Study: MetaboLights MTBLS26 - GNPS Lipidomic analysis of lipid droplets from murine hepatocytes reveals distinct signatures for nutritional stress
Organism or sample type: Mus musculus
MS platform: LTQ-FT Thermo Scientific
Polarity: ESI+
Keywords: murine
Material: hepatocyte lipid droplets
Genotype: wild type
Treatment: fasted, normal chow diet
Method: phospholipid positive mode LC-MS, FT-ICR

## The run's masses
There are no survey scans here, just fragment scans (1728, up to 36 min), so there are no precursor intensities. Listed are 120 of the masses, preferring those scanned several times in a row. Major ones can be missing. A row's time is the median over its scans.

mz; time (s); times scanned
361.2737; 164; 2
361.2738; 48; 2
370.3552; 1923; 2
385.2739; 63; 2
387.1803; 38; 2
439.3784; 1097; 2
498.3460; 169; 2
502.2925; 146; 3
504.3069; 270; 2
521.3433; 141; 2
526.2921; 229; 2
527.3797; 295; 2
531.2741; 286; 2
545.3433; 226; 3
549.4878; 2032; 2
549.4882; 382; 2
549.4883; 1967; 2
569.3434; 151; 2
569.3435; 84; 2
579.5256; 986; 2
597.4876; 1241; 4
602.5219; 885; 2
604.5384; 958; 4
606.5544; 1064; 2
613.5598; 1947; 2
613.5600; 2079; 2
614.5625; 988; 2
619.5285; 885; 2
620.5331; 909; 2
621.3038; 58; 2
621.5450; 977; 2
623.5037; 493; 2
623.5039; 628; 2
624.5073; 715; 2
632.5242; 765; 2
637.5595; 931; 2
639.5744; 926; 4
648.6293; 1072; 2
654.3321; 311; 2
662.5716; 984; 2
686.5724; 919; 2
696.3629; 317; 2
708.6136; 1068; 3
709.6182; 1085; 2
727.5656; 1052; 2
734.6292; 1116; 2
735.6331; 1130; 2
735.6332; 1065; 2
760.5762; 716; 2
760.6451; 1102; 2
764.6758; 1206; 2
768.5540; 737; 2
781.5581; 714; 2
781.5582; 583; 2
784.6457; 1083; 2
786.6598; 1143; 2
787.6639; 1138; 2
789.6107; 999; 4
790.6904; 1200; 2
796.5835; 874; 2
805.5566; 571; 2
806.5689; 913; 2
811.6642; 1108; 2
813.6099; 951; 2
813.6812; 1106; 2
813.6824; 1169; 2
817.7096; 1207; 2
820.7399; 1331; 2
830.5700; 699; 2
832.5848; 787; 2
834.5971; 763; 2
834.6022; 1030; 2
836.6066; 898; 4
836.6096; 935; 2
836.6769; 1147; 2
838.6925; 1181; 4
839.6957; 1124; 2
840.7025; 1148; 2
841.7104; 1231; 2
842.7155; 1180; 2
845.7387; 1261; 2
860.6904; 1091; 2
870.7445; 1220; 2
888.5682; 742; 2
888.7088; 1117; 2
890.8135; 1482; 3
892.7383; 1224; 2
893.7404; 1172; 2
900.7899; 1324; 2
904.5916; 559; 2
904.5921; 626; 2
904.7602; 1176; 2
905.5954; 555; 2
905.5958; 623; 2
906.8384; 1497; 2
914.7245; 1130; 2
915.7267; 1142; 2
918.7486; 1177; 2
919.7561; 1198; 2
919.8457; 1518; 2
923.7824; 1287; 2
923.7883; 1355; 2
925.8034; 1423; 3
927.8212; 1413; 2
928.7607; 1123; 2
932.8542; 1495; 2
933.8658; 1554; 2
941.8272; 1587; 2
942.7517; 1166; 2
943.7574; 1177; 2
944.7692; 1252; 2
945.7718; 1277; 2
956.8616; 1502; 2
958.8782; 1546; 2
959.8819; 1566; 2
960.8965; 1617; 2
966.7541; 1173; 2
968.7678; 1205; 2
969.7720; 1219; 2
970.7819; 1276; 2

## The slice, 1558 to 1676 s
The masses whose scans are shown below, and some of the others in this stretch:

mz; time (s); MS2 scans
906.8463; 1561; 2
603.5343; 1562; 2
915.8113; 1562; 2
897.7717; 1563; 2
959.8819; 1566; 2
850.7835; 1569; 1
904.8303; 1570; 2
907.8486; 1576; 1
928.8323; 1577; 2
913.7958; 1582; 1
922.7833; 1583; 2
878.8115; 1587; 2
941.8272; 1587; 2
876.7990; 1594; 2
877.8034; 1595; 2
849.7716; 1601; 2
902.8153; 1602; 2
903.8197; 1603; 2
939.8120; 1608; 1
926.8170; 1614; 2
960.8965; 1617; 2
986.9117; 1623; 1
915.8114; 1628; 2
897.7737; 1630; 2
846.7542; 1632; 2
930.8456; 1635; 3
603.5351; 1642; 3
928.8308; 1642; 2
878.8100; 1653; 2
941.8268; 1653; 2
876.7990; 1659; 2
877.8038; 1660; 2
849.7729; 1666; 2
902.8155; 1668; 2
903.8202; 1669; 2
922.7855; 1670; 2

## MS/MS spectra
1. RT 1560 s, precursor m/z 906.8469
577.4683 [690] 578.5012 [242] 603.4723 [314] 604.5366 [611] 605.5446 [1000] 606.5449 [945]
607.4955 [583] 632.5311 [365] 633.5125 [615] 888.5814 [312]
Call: Tentative composition C57H112NO6+. Much of the strong signal is not assigned to this ion.

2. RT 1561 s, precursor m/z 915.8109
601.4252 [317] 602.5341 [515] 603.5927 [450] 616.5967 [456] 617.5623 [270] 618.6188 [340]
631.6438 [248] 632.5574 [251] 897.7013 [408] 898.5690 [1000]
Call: Tentative composition C57H107N2O6+. This ion alone may not settle the call.
Assigned peaks:
- 602.5341: C35H72NO6+
- 616.5967: C41H78NO2+
- 617.5623: C39H73N2O3+
- 618.6188: C41H80NO2+
- 632.5574: C40H74NO4+

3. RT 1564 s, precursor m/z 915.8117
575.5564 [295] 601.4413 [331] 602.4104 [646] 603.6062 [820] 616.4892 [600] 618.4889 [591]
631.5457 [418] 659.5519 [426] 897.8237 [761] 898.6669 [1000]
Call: Tentative composition C57H107N2O6+. This ion alone may not settle the call.
Assigned peaks:
- 575.5564: C37H71N2O2+
- 603.6062: C41H79O2+
- 616.4892: C38H66NO5+
- 631.5457: C39H71N2O4+

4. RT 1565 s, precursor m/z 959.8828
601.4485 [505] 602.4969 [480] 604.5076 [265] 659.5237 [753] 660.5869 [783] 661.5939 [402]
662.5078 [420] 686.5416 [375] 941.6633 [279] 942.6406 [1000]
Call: Tentative composition C61H116NO6+. What was isolated is the M+1 isotope of that ion.

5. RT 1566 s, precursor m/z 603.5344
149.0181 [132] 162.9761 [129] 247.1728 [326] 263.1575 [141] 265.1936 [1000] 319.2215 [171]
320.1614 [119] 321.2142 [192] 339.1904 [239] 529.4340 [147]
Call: Tentative composition C39H71O4+. A better scan would help confirm this. Much of the strong signal is not assigned to this ion.

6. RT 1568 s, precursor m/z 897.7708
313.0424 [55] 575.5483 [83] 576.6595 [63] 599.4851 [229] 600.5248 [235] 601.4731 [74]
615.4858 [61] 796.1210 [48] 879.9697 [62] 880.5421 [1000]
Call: Tentative composition C57H102NO6+. What was isolated is the M+1 isotope of that ion.

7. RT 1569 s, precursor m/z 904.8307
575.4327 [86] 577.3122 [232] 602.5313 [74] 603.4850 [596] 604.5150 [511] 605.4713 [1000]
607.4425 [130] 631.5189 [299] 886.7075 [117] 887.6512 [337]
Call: Tentative composition C57H110NO6+. A better scan would help confirm this. Much of the strong signal is not assigned to this ion.

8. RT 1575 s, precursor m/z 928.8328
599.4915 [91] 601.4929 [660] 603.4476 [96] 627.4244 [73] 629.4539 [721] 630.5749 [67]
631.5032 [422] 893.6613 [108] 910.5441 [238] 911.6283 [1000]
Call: Tentative composition C59H110NO6+. Much of the strong signal is not assigned to this ion.

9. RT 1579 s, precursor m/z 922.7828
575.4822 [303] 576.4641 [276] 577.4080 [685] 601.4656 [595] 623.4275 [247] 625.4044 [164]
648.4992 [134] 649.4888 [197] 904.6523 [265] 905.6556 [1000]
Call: Tentative composition C59H104NO6+. Much of the strong signal is not assigned to this ion.

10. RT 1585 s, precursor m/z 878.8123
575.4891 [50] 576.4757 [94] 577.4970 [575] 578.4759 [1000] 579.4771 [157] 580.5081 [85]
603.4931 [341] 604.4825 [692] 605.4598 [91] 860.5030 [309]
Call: Tentative composition C55H108NO6+. A better scan would help confirm this. Much of the strong signal is not assigned to this ion.

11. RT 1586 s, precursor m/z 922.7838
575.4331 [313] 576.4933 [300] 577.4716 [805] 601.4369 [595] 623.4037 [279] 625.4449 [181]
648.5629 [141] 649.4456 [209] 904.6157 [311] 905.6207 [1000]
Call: Tentative composition C59H104NO6+.
Assigned peaks:
- 575.4331: C35H59O6+
- 576.4933: C36H66NO4+
- 625.4449: C39H61O6+

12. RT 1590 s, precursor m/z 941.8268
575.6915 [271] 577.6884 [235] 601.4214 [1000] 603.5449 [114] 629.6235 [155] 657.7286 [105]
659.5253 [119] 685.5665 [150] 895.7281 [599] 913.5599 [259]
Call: Tentative composition C59H109N2O6+. This ion alone may not settle the call. Much of the strong signal is not assigned to this ion.

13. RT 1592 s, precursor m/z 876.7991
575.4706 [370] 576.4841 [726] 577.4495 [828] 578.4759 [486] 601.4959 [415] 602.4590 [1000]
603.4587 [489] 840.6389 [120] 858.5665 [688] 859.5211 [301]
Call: Tentative composition C55H106NO6+. A better scan would help confirm this. Much of the strong signal is not assigned to this ion.

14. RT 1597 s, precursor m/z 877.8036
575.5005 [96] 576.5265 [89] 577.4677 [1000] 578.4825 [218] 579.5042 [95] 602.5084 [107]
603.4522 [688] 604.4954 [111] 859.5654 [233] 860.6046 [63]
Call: Tentative composition C55H106NO6+. What was isolated is the M+1 isotope of that ion.

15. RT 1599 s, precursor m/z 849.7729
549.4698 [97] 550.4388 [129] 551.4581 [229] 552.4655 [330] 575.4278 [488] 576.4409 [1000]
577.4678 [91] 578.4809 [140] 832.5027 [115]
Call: Tentative composition C53H102NO6+. What was isolated is the M+1 isotope of that ion.

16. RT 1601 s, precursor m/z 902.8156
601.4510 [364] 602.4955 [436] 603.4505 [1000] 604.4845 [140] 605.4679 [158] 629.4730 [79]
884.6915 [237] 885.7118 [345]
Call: Tentative composition C57H108NO6+. Much of the strong signal is not assigned to this ion.

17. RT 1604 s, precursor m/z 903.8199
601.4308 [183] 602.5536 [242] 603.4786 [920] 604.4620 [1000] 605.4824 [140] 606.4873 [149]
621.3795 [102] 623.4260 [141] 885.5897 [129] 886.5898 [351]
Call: Tentative composition C57H108NO6+. What was isolated is the M+1 isotope of that ion.

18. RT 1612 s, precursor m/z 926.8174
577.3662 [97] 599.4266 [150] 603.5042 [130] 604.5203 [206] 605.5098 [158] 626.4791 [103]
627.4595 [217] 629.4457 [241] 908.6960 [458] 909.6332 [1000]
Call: Tentative composition C59H108NO6+. Much of the strong signal is not assigned to this ion.

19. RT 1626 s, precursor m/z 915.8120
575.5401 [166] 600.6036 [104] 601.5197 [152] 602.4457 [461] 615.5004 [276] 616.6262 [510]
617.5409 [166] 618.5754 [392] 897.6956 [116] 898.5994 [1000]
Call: Tentative composition C57H107N2O6+. This ion alone may not settle the call.
Assigned peaks:
- 600.6036: C41H78NO+
- 615.5004: C39H67O5+
- 617.5409: C35H73N2O6+

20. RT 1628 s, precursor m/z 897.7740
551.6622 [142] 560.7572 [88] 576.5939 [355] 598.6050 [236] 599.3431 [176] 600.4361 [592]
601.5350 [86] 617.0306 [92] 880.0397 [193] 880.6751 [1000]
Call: Composition C57H102NO6+; not identified further. What was isolated is the M+1 isotope of that ion.

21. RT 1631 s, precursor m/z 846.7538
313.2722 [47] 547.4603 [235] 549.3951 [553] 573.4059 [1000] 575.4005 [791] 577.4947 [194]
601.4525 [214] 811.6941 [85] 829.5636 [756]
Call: Tentative composition C53H100NO6+. Much of the strong signal is not assigned to this ion.

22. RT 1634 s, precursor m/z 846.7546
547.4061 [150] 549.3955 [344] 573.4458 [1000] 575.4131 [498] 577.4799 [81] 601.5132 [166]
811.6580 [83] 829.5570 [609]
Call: Tentative composition C53H100NO6+. A better scan would help confirm this. Much of the strong signal is not assigned to this ion.

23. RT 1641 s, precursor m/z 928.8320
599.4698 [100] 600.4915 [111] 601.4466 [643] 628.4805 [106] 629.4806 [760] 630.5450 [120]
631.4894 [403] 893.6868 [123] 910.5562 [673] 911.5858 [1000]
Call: Tentative composition C59H110NO6+. Much of the strong signal is not assigned to this ion.

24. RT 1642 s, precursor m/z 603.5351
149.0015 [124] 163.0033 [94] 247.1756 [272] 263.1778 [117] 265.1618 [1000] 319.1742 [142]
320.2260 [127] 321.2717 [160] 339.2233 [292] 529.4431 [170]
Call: Tentative composition C39H71O4+. Much of the strong signal is not assigned to this ion.

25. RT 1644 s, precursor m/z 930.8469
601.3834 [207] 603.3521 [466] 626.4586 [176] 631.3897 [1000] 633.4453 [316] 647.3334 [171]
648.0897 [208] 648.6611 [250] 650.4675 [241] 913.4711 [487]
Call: Tentative composition C59H110NO6+. What was isolated is the M+2 isotope of that ion.

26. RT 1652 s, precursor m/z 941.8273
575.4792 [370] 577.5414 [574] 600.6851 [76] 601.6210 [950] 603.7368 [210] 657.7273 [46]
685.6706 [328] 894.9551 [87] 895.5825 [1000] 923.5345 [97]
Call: Tentative composition C59H109N2O6+. This ion alone may not settle the call.
Assigned peaks:
- 575.4792: C35H63N2O4+
- 577.5414: C40H69N2+
- 657.7273: C47H93+
- 685.6706: C43H89O5+

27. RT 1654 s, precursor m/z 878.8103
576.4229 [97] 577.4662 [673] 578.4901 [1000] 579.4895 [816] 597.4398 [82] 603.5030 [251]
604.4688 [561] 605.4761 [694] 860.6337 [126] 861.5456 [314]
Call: Tentative composition C55H108NO6+. A better scan would help confirm this. Much of the strong signal is not assigned to this ion.

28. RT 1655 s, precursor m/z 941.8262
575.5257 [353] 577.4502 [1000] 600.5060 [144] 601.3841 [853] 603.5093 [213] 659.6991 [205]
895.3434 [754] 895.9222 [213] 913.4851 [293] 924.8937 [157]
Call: Tentative composition C59H109N2O6+. This ion alone may not settle the call. Much of the strong signal is not assigned to this ion.

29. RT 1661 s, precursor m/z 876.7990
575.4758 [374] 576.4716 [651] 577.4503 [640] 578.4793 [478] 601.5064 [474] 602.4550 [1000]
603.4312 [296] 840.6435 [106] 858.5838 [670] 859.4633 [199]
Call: Tentative composition C55H106NO6+. A better scan would help confirm this. Much of the strong signal is not assigned to this ion.

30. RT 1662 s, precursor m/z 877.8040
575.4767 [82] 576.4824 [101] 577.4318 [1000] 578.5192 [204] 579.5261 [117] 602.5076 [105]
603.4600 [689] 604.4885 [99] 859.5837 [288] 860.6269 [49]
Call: Tentative composition C55H106NO6+. What was isolated is the M+1 isotope of that ion.

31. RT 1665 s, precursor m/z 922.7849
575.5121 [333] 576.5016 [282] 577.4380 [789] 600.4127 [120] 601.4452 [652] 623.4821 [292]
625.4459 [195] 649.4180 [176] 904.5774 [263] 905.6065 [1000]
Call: Tentative composition C59H104NO6+.
Assigned peaks:
- 576.5016: C36H66NO4+
- 601.4452: C37H61O6+
- 625.4459: C39H61O6+

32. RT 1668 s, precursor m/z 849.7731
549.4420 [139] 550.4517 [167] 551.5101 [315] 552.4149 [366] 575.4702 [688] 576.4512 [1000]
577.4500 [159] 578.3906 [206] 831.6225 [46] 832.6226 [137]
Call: Tentative composition C53H102NO6+. What was isolated is the M+1 isotope of that ion.

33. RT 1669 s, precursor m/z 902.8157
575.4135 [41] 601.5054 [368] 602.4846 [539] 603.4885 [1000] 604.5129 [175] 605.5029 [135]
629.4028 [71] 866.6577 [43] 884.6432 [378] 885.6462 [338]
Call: Tentative composition C57H108NO6+.

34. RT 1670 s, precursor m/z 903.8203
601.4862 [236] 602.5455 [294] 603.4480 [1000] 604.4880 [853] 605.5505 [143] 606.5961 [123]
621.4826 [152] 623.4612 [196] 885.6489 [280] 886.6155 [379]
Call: Tentative composition C57H108NO6+. What was isolated is the M+1 isotope of that ion.

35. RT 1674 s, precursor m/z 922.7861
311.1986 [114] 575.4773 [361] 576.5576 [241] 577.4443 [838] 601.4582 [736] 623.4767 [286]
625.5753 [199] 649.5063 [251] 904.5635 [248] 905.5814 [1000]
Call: Tentative composition C59H104NO6+. Much of the strong signal is not assigned to this ion.

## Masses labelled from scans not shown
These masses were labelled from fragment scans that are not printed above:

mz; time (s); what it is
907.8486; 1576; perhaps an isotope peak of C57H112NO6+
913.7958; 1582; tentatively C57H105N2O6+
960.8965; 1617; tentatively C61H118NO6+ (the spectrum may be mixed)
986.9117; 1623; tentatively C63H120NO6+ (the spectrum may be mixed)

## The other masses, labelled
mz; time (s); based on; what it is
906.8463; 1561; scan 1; tentatively C57H112NO6+ (the spectrum may be mixed)
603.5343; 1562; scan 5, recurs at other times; tentatively C39H71O4+ (the spectrum may be mixed) (perhaps background, or a peak's tail)
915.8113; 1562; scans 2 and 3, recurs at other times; tentatively C57H107N2O6+ (perhaps background, or a peak's tail)
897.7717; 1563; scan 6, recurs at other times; perhaps an isotope peak of C57H102NO6+ (perhaps background, or a peak's tail)
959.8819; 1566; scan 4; perhaps an isotope peak of C61H116NO6+
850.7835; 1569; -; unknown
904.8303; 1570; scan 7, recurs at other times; tentatively C57H110NO6+ (the spectrum may be mixed) (perhaps background, or a peak's tail)
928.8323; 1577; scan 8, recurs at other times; tentatively C59H110NO6+ (the spectrum may be mixed) (perhaps background, or a peak's tail)
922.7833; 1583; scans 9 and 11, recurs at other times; tentatively C59H104NO6+ (the spectrum may be mixed) (perhaps background, or a peak's tail)
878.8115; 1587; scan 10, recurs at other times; tentatively C55H108NO6+ (the spectrum may be mixed) (perhaps background, or a peak's tail)
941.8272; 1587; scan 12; tentatively C59H109N2O6+ (the spectrum may be mixed)
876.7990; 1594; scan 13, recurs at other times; tentatively C55H106NO6+ (the spectrum may be mixed) (perhaps background, or a peak's tail)
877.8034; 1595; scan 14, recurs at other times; perhaps an isotope peak of C55H106NO6+ (perhaps background, or a peak's tail)
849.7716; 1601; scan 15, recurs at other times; perhaps an isotope peak of C53H102NO6+ (perhaps background, or a peak's tail)
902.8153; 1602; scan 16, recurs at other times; tentatively C57H108NO6+ (the spectrum may be mixed) (perhaps background, or a peak's tail)
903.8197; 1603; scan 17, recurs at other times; perhaps an isotope peak of C57H108NO6+ (perhaps background, or a peak's tail)
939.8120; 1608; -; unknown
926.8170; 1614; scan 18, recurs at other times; tentatively C59H108NO6+ (the spectrum may be mixed) (perhaps background, or a peak's tail)
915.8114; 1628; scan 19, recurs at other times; tentatively C57H107N2O6+ (perhaps background, or a peak's tail)
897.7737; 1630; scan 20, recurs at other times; perhaps an isotope peak of C57H102NO6+ (perhaps background, or a peak's tail)
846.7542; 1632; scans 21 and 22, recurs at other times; tentatively C53H100NO6+ (the spectrum may be mixed) (perhaps background, or a peak's tail)
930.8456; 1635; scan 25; perhaps an isotope peak of C59H110NO6+
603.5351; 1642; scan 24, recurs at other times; tentatively C39H71O4+ (the spectrum may be mixed) (perhaps background, or a peak's tail)
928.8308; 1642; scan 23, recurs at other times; tentatively C59H110NO6+ (the spectrum may be mixed) (perhaps background, or a peak's tail)
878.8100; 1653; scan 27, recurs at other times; tentatively C55H108NO6+ (the spectrum may be mixed) (perhaps background, or a peak's tail)
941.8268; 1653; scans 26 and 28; tentatively C59H109N2O6+
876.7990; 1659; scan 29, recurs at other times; tentatively C55H106NO6+ (the spectrum may be mixed) (perhaps background, or a peak's tail)
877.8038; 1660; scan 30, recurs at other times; perhaps an isotope peak of C55H106NO6+ (perhaps background, or a peak's tail)
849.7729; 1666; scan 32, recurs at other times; perhaps an isotope peak of C53H102NO6+ (perhaps background, or a peak's tail)
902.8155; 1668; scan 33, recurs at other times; tentatively C57H108NO6+ (perhaps background, or a peak's tail)
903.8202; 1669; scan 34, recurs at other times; perhaps an isotope peak of C57H108NO6+ (perhaps background, or a peak's tail)
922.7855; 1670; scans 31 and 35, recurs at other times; tentatively C59H104NO6+ (perhaps background, or a peak's tail)